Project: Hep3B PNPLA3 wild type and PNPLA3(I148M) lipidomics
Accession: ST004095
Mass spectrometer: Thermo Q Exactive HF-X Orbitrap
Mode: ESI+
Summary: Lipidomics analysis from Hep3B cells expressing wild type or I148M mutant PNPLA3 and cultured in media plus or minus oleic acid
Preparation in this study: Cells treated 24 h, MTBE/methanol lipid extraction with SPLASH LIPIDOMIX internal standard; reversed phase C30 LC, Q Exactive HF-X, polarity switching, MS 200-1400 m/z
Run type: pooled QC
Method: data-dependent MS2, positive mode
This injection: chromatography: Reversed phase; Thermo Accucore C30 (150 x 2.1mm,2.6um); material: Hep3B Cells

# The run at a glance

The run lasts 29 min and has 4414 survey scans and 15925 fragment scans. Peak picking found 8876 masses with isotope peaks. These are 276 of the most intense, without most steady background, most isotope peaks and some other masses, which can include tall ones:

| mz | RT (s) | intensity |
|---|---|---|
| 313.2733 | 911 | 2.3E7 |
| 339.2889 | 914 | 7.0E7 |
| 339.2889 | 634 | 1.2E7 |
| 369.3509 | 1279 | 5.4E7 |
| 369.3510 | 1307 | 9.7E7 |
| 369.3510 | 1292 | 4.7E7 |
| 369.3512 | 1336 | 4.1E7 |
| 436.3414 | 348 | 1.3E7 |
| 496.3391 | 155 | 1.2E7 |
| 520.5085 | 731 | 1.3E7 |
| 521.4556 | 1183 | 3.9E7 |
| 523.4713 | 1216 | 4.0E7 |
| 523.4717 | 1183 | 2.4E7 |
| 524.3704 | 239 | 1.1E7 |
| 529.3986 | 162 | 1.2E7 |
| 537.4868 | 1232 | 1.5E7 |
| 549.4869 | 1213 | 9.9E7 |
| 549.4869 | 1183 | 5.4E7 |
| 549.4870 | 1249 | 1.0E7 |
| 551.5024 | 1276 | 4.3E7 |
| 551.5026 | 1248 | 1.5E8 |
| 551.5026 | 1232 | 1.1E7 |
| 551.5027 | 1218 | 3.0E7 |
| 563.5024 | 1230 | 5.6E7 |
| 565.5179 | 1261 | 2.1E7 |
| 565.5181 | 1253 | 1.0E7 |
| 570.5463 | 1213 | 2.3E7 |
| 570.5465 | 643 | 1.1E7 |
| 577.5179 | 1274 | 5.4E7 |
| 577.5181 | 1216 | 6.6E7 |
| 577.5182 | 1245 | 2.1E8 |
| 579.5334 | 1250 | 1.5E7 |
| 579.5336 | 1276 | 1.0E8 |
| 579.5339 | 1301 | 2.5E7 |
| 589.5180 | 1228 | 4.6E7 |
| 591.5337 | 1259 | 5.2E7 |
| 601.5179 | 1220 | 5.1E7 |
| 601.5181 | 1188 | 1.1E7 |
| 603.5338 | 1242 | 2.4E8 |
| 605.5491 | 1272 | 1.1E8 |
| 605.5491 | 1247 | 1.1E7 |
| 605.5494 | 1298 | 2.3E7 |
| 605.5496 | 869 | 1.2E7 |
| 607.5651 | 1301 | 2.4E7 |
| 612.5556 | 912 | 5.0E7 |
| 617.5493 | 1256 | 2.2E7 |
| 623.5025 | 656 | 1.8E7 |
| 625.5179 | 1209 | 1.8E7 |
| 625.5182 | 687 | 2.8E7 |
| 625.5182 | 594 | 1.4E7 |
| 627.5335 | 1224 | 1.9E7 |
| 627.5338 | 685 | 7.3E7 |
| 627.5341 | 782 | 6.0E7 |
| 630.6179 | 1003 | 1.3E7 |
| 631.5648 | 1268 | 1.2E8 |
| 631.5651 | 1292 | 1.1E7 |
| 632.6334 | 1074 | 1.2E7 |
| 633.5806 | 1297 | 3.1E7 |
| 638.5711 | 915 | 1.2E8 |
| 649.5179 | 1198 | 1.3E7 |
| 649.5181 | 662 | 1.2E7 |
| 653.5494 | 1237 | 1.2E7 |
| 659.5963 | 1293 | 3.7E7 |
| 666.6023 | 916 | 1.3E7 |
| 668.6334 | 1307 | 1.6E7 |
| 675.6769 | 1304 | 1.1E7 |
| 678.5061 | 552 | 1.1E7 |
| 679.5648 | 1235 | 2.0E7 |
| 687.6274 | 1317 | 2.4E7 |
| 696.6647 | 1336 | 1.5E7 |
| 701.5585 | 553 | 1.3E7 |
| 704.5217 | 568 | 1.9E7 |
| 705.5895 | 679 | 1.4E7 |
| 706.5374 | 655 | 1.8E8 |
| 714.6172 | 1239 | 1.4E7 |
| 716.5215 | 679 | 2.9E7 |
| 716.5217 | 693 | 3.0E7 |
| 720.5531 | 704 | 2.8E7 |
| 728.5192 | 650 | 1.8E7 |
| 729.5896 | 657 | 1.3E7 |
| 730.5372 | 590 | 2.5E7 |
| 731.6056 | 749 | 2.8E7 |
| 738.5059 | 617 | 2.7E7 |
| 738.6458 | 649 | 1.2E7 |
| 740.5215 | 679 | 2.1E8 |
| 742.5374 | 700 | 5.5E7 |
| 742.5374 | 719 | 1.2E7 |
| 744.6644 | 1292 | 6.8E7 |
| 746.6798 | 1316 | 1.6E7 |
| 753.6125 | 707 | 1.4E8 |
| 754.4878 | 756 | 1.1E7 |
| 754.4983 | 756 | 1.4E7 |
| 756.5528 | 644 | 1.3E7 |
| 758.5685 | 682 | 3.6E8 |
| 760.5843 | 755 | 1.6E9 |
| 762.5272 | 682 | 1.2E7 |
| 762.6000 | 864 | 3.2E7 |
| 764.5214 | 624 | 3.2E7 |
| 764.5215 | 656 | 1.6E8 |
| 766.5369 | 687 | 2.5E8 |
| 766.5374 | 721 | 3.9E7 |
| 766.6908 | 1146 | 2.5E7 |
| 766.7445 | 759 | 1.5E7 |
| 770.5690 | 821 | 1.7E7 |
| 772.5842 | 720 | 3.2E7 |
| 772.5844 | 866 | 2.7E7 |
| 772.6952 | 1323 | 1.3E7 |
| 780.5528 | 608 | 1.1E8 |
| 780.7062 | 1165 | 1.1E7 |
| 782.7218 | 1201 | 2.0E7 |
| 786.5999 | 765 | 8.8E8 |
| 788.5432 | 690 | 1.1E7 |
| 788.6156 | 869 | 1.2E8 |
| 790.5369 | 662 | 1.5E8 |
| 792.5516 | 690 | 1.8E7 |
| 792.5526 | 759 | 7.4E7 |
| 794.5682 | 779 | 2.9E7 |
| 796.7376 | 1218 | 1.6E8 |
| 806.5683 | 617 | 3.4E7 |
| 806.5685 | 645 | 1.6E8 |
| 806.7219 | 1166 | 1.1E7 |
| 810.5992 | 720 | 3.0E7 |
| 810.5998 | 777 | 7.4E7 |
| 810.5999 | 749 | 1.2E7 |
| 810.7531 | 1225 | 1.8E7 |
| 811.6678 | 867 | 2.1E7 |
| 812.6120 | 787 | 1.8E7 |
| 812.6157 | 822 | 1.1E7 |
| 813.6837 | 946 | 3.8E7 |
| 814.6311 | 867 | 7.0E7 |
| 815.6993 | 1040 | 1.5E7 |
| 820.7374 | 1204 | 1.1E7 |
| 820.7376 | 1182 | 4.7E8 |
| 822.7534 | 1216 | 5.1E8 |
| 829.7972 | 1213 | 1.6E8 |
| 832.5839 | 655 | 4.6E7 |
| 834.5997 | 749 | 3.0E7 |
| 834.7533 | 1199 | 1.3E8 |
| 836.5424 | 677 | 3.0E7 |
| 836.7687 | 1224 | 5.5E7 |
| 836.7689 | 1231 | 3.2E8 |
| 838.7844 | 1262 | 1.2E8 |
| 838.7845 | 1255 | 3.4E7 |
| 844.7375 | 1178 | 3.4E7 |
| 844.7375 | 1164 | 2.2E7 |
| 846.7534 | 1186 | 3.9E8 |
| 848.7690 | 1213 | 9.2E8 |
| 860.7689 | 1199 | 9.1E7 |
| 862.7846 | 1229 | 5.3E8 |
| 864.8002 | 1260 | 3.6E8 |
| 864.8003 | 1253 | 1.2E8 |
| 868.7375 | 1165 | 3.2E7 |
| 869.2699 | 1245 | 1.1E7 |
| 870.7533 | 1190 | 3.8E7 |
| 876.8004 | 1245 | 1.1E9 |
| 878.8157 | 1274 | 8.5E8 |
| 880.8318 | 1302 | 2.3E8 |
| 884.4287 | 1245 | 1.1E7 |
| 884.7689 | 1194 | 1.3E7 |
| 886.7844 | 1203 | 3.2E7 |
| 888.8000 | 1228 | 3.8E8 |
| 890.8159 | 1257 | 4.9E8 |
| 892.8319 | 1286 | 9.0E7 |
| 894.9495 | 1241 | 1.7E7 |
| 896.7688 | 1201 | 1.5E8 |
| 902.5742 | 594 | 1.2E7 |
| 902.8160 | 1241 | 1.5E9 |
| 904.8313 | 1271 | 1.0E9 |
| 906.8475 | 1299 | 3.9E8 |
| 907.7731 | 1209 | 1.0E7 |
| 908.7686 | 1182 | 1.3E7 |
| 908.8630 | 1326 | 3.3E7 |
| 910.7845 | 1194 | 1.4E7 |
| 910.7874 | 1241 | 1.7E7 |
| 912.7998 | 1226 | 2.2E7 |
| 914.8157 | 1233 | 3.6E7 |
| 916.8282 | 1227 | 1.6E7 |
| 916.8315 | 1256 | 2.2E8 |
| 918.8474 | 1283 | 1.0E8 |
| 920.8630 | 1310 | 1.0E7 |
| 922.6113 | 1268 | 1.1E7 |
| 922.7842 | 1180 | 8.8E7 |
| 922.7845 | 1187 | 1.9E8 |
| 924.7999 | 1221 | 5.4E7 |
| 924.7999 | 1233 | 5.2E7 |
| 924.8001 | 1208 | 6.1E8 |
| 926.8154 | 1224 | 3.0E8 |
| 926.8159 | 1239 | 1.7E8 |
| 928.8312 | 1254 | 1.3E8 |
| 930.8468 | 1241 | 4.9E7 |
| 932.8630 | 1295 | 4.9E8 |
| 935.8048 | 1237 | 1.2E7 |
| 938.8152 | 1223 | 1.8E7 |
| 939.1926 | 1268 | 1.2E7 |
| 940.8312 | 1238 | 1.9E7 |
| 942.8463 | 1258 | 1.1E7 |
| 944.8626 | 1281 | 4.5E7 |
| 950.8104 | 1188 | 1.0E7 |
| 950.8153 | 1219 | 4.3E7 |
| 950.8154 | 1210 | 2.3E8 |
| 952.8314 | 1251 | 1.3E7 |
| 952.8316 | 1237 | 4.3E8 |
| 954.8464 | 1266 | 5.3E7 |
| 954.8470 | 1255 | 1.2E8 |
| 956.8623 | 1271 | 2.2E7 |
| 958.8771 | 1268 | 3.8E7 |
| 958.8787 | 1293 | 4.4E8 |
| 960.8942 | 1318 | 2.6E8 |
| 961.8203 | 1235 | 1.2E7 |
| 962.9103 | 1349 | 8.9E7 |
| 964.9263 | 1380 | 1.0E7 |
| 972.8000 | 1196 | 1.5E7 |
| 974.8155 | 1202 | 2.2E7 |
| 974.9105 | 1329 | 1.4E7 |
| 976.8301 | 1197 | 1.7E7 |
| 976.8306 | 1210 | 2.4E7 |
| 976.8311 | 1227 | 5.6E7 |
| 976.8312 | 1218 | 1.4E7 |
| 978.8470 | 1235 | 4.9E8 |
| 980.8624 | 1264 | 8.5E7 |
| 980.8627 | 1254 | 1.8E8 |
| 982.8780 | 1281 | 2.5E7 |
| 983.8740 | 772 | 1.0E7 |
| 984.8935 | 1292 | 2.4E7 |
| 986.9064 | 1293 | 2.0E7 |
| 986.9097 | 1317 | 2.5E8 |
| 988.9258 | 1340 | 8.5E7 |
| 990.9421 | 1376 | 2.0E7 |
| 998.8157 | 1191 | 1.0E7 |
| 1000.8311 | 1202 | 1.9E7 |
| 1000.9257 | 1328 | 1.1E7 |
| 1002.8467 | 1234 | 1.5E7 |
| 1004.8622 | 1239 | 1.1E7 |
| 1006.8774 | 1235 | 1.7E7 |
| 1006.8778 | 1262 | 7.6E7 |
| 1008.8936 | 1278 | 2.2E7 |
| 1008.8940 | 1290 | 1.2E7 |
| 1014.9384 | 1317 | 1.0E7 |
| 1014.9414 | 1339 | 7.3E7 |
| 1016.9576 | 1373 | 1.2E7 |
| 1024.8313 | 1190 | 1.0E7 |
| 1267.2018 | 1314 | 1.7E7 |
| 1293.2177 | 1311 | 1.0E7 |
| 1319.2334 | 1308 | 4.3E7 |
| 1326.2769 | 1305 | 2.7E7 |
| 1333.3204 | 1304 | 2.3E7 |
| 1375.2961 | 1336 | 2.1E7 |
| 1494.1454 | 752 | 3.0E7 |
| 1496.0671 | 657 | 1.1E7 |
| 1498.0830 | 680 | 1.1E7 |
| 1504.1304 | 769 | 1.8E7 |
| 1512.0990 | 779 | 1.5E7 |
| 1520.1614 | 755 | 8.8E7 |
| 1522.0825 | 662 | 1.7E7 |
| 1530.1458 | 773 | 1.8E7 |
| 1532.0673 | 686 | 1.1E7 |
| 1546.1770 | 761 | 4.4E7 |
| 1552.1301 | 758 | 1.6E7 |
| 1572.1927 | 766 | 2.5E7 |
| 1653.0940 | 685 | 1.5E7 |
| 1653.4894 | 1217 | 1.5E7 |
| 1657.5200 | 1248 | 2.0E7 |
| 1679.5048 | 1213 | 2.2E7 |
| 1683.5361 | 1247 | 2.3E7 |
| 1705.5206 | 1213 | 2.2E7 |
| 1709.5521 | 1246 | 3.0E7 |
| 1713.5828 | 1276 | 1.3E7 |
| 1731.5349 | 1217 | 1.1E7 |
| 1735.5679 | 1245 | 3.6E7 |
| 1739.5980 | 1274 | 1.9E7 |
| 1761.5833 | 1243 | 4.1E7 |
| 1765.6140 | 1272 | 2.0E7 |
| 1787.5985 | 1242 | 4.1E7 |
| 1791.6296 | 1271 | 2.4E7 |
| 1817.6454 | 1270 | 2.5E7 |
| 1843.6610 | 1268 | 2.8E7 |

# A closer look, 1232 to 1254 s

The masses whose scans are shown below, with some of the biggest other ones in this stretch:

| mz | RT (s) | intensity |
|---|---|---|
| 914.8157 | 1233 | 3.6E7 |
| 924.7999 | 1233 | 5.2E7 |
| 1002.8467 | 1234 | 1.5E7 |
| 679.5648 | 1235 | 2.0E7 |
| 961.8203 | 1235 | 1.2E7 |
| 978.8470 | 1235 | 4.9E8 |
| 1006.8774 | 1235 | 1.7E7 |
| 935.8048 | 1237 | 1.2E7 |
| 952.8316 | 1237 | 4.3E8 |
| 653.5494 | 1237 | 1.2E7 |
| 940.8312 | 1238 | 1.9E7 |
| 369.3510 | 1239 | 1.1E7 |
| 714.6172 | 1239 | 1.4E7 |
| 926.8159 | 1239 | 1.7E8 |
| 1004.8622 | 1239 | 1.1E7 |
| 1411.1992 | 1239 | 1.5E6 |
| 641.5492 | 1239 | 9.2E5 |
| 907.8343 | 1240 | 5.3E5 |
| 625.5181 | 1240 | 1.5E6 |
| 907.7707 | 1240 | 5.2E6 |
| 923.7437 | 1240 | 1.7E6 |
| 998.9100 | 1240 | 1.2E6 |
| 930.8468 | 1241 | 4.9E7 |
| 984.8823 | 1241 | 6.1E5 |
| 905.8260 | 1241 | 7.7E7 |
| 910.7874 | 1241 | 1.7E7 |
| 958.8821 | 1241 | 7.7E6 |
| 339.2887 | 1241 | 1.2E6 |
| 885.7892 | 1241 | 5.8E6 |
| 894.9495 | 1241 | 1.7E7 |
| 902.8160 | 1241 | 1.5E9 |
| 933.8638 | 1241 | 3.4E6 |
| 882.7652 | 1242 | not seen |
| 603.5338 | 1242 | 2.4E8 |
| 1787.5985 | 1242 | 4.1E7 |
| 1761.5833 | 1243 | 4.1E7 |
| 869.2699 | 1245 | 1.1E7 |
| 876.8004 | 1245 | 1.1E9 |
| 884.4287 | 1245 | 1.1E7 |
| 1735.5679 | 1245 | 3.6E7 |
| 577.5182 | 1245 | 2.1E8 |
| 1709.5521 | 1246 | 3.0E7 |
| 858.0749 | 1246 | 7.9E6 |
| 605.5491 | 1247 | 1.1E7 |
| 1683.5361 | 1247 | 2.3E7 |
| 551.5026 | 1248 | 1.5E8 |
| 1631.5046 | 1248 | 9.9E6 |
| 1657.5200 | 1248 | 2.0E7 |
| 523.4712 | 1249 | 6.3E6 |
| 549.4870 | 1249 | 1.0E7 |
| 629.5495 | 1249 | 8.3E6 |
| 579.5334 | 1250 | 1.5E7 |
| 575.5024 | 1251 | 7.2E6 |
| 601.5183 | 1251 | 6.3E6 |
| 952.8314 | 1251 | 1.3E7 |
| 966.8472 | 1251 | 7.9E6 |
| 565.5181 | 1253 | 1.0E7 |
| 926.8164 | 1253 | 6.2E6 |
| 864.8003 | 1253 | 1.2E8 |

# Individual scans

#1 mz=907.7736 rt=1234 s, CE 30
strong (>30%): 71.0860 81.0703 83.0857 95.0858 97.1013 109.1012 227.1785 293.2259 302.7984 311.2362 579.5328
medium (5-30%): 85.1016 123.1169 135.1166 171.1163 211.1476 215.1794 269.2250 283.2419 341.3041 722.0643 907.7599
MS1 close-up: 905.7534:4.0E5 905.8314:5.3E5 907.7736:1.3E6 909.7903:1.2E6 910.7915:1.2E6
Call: Composition C59H103O6+; not identified further. Class: Glycerolipids.
Annotated peaks: m/z 71.0860 C5H11+; m/z 81.0703 C6H9+; m/z 83.0857 C6H11+; m/z 85.1016 C6H13+; m/z 95.0858 C7H11+; m/z 97.1013 C7H13+; m/z 109.1012 C8H13+; m/z 123.1169 C9H15+; m/z 135.1166 C10H15+; m/z 171.1163 C13H15+; m/z 215.1794 C16H23+; m/z 283.2419 C21H31+

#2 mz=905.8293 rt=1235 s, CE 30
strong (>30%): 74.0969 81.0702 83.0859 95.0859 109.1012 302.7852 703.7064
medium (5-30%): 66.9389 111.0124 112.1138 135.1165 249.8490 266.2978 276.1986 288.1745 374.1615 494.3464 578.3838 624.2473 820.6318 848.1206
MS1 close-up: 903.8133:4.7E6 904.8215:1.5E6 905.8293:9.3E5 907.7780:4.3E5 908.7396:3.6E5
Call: Tentative composition C56H109N2O6+. This ion alone may not settle the call.

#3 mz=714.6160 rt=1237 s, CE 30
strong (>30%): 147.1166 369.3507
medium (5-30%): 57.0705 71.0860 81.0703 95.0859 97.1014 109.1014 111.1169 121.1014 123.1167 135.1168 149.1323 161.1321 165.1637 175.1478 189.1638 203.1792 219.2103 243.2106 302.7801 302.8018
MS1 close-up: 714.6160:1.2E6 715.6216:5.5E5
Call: [M+NH4]+ of CE 22:6, C49H76O2 (rule-based lipid annotation).
Annotated peaks: m/z 57.0705 C4H9+; m/z 71.0860 C5H11+; m/z 81.0703 C6H9+; m/z 95.0859 C7H11+; m/z 97.1014 C7H13+; m/z 109.1014 C8H13+; m/z 111.1169 C8H15+; m/z 121.1014 C9H13+; m/z 123.1167 C9H15+; m/z 135.1168 C10H15+; m/z 147.1166 C11H15+; m/z 149.1323 C11H17+; m/z 161.1321 C12H17+; m/z 165.1637 C12H21+; m/z 175.1478 C13H19+; m/z 189.1638 C14H21+; m/z 203.1792 C15H23+; m/z 219.2103 C16H27+; m/z 243.2106 C18H27+

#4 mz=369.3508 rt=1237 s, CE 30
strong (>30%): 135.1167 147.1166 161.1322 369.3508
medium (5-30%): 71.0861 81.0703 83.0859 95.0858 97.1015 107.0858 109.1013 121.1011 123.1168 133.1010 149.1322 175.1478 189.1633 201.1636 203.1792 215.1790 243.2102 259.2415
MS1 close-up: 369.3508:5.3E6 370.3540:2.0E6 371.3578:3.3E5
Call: Tentatively 5-beta-cholestan-3-beta,6-beta-diol, CC(C)CCCC(C)C1CCC2C3CC(O)C4CC(O)CCC4(C)C3CCC12C or a related isomer (C27H48O2, [M+H-2H2O]+). Class: Steroids and steroid derivatives.
Annotated peaks: m/z 71.0861 C5H11+; m/z 81.0703 C6H9+; m/z 83.0859 C6H11+; m/z 95.0858 C7H11+; m/z 97.1015 C7H13+; m/z 107.0858 C8H11+; m/z 109.1013 C8H13+; m/z 121.1011 C9H13+; m/z 123.1168 C9H15+; m/z 133.1010 C10H13+; m/z 135.1167 C10H15+; m/z 147.1166 C11H15+; m/z 149.1322 C11H17+; m/z 161.1322 C12H17+; m/z 175.1478 C13H19+; m/z 189.1633 C14H21+; m/z 201.1636 C15H21+; m/z 203.1792 C15H23+; m/z 215.1790 C16H23+; m/z 369.3508 precursor

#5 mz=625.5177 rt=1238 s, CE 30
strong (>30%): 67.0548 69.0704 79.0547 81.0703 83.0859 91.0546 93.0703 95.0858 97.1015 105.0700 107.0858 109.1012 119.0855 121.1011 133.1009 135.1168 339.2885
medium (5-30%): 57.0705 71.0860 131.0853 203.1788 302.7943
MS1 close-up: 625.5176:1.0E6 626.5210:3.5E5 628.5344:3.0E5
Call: Composition C41H69O4+; not identified further. Class: Glycerolipids.
Annotated peaks: m/z 57.0705 C4H9+; m/z 67.0548 C5H7+; m/z 69.0704 C5H9+; m/z 71.0860 C5H11+; m/z 79.0547 C6H7+; m/z 81.0703 C6H9+; m/z 83.0859 C6H11+; m/z 91.0546 C7H7+; m/z 93.0703 C7H9+; m/z 95.0858 C7H11+; m/z 97.1015 C7H13+; m/z 105.0700 C8H9+; m/z 107.0858 C8H11+; m/z 109.1012 C8H13+; m/z 119.0855 C9H11+; m/z 121.1011 C9H13+; m/z 131.0853 C10H11+; m/z 133.1009 C10H13+; m/z 135.1168 C10H15+

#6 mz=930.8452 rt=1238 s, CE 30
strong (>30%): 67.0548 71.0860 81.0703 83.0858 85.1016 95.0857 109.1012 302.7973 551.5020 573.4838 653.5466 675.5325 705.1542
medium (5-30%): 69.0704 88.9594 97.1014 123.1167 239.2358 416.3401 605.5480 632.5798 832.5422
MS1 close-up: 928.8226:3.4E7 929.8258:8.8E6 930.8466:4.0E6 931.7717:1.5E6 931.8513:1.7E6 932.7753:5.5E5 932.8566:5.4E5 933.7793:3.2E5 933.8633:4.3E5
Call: Tentative composition C59H112NO6+. This scan alone may not settle the call.

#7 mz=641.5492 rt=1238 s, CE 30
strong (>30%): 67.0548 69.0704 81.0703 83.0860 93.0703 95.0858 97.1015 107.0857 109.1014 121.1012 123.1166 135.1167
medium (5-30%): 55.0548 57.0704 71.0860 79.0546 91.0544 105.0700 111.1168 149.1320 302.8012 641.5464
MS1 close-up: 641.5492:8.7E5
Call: Tentative composition C42H73O4+.
Annotated peaks: m/z 55.0548 C4H7+; m/z 57.0704 C4H9+; m/z 67.0548 C5H7+; m/z 69.0704 C5H9+; m/z 71.0860 C5H11+; m/z 79.0546 C6H7+; m/z 81.0703 C6H9+; m/z 83.0860 C6H11+; m/z 91.0544 C7H7+; m/z 93.0703 C7H9+; m/z 95.0858 C7H11+; m/z 97.1015 C7H13+; m/z 105.0700 C8H9+; m/z 107.0857 C8H11+; m/z 109.1014 C8H13+; m/z 111.1168 C8H15+; m/z 121.1012 C9H13+; m/z 123.1166 C9H15+; m/z 135.1167 C10H15+; m/z 149.1320 C11H17+; m/z 641.5464 precursor

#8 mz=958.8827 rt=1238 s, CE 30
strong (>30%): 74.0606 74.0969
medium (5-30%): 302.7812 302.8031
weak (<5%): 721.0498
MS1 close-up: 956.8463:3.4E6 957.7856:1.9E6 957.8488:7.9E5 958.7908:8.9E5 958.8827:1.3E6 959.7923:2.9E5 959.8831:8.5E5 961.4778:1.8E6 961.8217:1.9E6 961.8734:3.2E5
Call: Formula: undetermined. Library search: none.

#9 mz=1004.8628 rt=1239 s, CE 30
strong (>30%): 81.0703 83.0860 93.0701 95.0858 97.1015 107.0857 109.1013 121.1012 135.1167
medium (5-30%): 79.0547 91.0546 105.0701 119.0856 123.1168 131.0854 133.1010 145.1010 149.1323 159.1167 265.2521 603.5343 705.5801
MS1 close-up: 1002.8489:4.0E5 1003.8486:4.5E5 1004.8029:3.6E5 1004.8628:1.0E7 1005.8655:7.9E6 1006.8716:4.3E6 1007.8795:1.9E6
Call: Level 3: TG 62:8 | C65H110O6 | [M+NH4]+.
Annotated peaks: m/z 79.0547 C6H7+; m/z 81.0703 C6H9+; m/z 83.0860 C6H11+; m/z 91.0546 C7H7+; m/z 93.0701 C7H9+; m/z 95.0858 C7H11+; m/z 97.1015 C7H13+; m/z 105.0701 C8H9+; m/z 107.0857 C8H11+; m/z 109.1013 C8H13+; m/z 119.0856 C9H11+; m/z 121.1012 C9H13+; m/z 123.1168 C9H15+; m/z 131.0854 C10H11+; m/z 133.1010 C10H13+; m/z 135.1167 C10H15+; m/z 145.1010 C11H13+; m/z 149.1323 C11H17+; m/z 159.1167 C12H15+; m/z 603.5343 C39H71O4+

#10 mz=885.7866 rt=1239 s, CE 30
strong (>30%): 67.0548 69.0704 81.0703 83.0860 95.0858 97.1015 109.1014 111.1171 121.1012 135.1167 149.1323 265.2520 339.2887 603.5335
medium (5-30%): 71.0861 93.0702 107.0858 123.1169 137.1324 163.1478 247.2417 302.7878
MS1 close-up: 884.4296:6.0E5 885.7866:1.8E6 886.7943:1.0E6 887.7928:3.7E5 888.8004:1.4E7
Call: C57H105O6+; most likely C57H104O6 as [M+H]+. No structure assigned. Class: Glycerolipids.
Annotated peaks: m/z 67.0548 C5H7+; m/z 69.0704 C5H9+; m/z 71.0861 C5H11+; m/z 81.0703 C6H9+; m/z 83.0860 C6H11+; m/z 93.0702 C7H9+; m/z 95.0858 C7H11+; m/z 97.1015 C7H13+; m/z 107.0858 C8H11+; m/z 109.1014 C8H13+; m/z 111.1171 C8H15+; m/z 121.1012 C9H13+; m/z 123.1169 C9H15+; m/z 135.1167 C10H15+; m/z 137.1324 C10H17+; m/z 149.1323 C11H17+; m/z 163.1478 C12H19+; m/z 247.2417 C18H31+

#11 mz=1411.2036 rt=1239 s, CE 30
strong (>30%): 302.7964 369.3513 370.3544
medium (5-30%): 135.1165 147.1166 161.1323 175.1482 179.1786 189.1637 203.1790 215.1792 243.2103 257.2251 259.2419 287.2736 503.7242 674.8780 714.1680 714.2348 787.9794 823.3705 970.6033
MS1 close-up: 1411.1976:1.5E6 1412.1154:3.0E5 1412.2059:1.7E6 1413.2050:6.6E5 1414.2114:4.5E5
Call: Comes out with scan 3, and the two masses fit one molecule, C49H76O2, as [M+NH4]+ there and [2M+NH4]+ here. That would make the ion C98H156NO4+.

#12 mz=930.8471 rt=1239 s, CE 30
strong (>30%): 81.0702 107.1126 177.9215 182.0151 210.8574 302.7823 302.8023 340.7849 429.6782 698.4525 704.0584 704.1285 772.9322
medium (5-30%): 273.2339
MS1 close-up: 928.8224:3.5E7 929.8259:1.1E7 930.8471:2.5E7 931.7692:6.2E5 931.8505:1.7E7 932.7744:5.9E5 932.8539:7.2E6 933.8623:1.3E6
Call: Tentative composition C59H112NO6+. Much of the strong signal is not assigned to this ion.

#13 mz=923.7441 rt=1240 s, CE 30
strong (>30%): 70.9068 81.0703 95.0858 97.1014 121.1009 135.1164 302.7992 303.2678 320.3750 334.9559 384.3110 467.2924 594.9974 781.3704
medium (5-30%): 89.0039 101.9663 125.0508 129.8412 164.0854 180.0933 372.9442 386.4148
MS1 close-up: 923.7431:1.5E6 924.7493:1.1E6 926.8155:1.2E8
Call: Appears at about the same time as scan 10, and the two masses fit one molecule, C57H104O6, as [M+H]+ there and [M+K]+ here. So this ion is probably C57H104KO6+.

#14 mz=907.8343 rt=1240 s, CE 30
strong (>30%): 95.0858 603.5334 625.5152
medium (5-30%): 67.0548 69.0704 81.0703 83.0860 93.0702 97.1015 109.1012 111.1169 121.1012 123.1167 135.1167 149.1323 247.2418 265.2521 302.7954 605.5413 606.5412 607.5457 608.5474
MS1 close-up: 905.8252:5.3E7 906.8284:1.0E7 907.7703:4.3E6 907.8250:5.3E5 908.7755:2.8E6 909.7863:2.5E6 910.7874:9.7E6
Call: Formula: undetermined. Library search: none.

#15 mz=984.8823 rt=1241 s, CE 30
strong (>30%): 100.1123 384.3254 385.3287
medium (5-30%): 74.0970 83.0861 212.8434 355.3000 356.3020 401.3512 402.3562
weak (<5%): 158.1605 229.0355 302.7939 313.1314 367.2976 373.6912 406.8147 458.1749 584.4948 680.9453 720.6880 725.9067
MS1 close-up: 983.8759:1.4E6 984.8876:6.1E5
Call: Formula: undetermined. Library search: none.

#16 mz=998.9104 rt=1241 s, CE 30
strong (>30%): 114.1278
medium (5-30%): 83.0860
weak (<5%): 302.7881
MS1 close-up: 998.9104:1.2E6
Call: Tentative composition C64H120NO6+.
Annotated peaks: m/z 83.0860 C6H11+

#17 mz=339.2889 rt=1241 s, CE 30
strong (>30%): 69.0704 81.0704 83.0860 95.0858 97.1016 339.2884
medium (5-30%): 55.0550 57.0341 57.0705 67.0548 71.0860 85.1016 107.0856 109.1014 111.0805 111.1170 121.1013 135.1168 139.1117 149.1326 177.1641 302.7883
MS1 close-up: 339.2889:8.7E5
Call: Composition C21H39O3+; not identified further.
Annotated peaks: m/z 55.0550 C4H7+; m/z 57.0341 C3H5O+; m/z 57.0705 C4H9+; m/z 67.0548 C5H7+; m/z 69.0704 C5H9+; m/z 71.0860 C5H11+; m/z 81.0704 C6H9+; m/z 83.0860 C6H11+; m/z 85.1016 C6H13+; m/z 95.0858 C7H11+; m/z 97.1016 C7H13+; m/z 107.0856 C8H11+; m/z 109.1014 C8H13+; m/z 111.0805 C7H11O+; m/z 111.1170 C8H15+; m/z 121.1013 C9H13+; m/z 135.1168 C10H15+; m/z 139.1117 C9H15O+; m/z 149.1326 C11H17+; m/z 177.1641 C13H21+; m/z 339.2884 precursor

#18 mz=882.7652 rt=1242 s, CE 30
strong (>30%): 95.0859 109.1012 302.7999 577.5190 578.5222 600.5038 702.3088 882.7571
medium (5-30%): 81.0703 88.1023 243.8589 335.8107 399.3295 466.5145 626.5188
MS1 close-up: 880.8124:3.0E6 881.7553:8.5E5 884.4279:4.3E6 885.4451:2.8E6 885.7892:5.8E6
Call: Formula: undetermined. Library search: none.

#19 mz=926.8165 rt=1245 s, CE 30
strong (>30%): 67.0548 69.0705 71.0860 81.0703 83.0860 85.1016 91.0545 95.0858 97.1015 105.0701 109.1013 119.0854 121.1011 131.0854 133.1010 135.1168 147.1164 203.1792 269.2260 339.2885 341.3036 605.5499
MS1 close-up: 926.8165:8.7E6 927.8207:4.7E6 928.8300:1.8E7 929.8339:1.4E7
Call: C59H108NO6+; most likely C59H104O6 as [M+NH4]+. No structure assigned. Class: Glycerolipids.
Annotated peaks: m/z 67.0548 C5H7+; m/z 69.0705 C5H9+; m/z 71.0860 C5H11+; m/z 81.0703 C6H9+; m/z 83.0860 C6H11+; m/z 85.1016 C6H13+; m/z 91.0545 C7H7+; m/z 95.0858 C7H11+; m/z 97.1015 C7H13+; m/z 105.0701 C8H9+; m/z 109.1013 C8H13+; m/z 119.0854 C9H11+; m/z 121.1011 C9H13+; m/z 131.0854 C10H11+; m/z 133.1010 C10H13+; m/z 135.1168 C10H15+; m/z 147.1164 C11H15+; m/z 203.1792 C15H23+

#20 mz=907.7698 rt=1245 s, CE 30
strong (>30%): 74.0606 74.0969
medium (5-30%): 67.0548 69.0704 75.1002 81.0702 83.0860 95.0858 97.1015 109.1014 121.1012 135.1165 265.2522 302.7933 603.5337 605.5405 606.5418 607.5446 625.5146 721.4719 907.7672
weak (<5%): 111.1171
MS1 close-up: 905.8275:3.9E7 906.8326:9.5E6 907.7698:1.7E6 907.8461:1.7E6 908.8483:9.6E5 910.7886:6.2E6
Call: Appears at about the same time as scan 10, and together they fit one molecule, C57H104O6, as [M+H]+ there and [M+Na]+ here. So this ion is probably C57H104NaO6+.

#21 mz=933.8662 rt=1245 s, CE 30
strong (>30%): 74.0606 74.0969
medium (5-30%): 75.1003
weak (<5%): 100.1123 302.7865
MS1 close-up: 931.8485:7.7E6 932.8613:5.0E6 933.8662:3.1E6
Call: Formula: undetermined. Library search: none.

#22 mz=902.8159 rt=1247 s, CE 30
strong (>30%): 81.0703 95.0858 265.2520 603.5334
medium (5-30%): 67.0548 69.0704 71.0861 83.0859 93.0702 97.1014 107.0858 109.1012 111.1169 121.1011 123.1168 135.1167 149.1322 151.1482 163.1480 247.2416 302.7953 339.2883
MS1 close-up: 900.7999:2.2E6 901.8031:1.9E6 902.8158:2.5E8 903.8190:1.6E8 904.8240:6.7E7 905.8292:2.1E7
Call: Comes out with scan 10, and together they fit one molecule, C57H104O6, as [M+H]+ there and [M+NH4]+ here. triacylglycerol; TG 54:3; C57H104O6; [M+NH4]+.
Annotated peaks: m/z 67.0548 C5H7+; m/z 69.0704 C5H9+; m/z 71.0861 C5H11+; m/z 81.0703 C6H9+; m/z 83.0859 C6H11+; m/z 93.0702 C7H9+; m/z 95.0858 C7H11+; m/z 97.1014 C7H13+; m/z 107.0858 C8H11+; m/z 109.1012 C8H13+; m/z 111.1169 C8H15+; m/z 121.1011 C9H13+; m/z 123.1168 C9H15+; m/z 135.1167 C10H15+; m/z 149.1322 C11H17+; m/z 151.1482 C11H19+; m/z 163.1480 C12H19+; m/z 247.2416 C18H31+

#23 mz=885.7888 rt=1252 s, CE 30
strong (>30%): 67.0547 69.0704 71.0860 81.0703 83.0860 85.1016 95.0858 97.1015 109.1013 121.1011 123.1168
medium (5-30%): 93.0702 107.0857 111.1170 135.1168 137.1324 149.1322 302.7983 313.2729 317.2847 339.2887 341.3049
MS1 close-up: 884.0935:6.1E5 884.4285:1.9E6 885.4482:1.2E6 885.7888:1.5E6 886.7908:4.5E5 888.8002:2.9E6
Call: Elutes with scan 22, and together they fit one molecule, C57H104O6, as [M+NH4]+ there and [M+H]+ here. [M+H]+ of C57H104O6. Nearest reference: TG 54:3; the fit is partial. Only the total of carbons and double bonds is known. (triacylglycerol).
Annotated peaks: m/z 67.0547 C5H7+; m/z 69.0704 C5H9+; m/z 81.0703 C6H9+; m/z 83.0860 C6H11+; m/z 95.0858 C7H11+; m/z 97.1015 C7H13+; m/z 109.1013 C8H13+; m/z 111.1170 C8H15+; m/z 121.1011 C9H13+; m/z 123.1168 C9H15+; m/z 135.1168 C10H15+; m/z 149.1322 C11H17+

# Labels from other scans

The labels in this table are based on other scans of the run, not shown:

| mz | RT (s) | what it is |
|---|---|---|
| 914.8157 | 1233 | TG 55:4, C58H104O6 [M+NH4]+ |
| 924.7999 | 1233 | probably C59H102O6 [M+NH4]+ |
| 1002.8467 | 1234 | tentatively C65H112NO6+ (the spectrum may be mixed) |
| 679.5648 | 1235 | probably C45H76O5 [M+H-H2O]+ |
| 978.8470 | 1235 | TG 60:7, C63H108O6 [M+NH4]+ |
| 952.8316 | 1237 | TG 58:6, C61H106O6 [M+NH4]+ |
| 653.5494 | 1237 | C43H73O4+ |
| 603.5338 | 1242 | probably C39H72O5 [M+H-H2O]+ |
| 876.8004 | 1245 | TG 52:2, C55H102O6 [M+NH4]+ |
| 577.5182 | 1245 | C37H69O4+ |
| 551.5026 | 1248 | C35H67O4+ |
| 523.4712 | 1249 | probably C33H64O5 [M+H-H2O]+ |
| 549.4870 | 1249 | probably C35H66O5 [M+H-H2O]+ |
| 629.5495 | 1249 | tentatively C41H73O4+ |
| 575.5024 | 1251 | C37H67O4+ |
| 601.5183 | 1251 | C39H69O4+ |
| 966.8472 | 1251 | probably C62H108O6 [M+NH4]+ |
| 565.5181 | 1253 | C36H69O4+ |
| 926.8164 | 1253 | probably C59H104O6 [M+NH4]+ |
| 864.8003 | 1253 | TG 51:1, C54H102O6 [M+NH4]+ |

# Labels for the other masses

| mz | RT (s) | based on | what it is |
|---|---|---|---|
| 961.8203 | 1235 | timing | probably [M+H]+ of the molecule that gives 978.8470 (TG 60:7) |
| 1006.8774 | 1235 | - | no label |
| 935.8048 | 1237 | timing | probably [M+H]+ of the molecule that gives 952.8316 (TG 58:6) |
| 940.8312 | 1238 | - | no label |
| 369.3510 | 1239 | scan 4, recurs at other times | tentatively 5-beta-cholestan-3-beta,6-beta-diol or an isomer, C27H48O2 [M+H-2H2O]+ (perhaps background, or a peak's tail) |
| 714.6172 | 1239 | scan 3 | CE 22:6, C49H76O2 [M+NH4]+ |
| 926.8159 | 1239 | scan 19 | probably C59H104O6 [M+NH4]+ |
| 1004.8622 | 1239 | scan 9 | TG 62:8, C65H110O6 [M+NH4]+ |
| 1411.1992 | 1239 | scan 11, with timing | probably [2M+NH4]+ of the molecule that gives 714.6172 (CE 22:6) |
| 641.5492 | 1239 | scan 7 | tentatively C42H73O4+ |
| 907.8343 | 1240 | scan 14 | no label |
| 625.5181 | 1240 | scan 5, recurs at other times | C41H69O4+ (perhaps background, or a peak's tail) |
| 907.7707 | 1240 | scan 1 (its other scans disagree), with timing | C59H103O6+, though it may just be [M+Na]+ of the molecule that gives 902.8160 (TG 54:3) |
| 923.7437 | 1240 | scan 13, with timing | probably [M+K]+ of the molecule that gives 902.8160 (TG 54:3) |
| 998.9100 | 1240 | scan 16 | tentatively C64H120NO6+ |
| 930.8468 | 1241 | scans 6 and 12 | tentatively C59H112NO6+ |
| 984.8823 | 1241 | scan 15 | no label |
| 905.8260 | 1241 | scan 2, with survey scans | probably an isotope peak of 902.8160, and not the ion that its scan alone suggests |
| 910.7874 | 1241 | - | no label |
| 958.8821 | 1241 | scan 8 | no label |
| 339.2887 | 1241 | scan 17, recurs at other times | C21H39O3+ (perhaps background, or a peak's tail) |
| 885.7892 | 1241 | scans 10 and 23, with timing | probably [M+H]+ of the molecule that gives 902.8160 (TG 54:3) |
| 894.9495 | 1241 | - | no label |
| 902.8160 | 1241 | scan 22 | TG 54:3, C57H104O6 [M+NH4]+ |
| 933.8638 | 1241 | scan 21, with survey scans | probably an isotope peak of 930.8468 |
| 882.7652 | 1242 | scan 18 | no label |
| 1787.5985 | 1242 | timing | probably [2M+NH4]+ of the molecule that gives 902.8160 (TG 54:3) |
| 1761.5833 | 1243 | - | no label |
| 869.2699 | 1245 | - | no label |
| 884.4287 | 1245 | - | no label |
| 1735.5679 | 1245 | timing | probably [2M+NH4]+ of the molecule that gives 876.8004 (TG 52:2) |
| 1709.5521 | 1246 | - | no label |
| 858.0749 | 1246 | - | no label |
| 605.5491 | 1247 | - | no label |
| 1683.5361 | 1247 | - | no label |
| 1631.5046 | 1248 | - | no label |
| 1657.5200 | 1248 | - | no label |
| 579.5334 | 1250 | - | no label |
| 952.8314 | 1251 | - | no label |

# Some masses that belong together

- At 1235 s, 2 masses probably come from one molecule, TG 60:7 (C63H108O6): 978.8470 [M+NH4]+ and 961.8203 [M+H]+.
- At 1237 s, 2 masses probably come from one molecule, TG 58:6 (C61H106O6): 952.8316 [M+NH4]+ and 935.8048 [M+H]+.
- At 1239 s, 2 masses probably come from one molecule, CE 22:6 (C49H76O2): 714.6172 [M+NH4]+ and 1411.1992 [2M+NH4]+.
- At 1241 s, 4 masses probably come from one molecule, TG 54:3 (C57H104O6): 902.8160 [M+NH4]+, 885.7892 [M+H]+, 923.7437 [M+K]+ and 1787.5985 [2M+NH4]+.
- At 1245 s, 2 masses probably come from one molecule, TG 52:2 (C55H102O6): 876.8004 [M+NH4]+ and 1735.5679 [2M+NH4]+.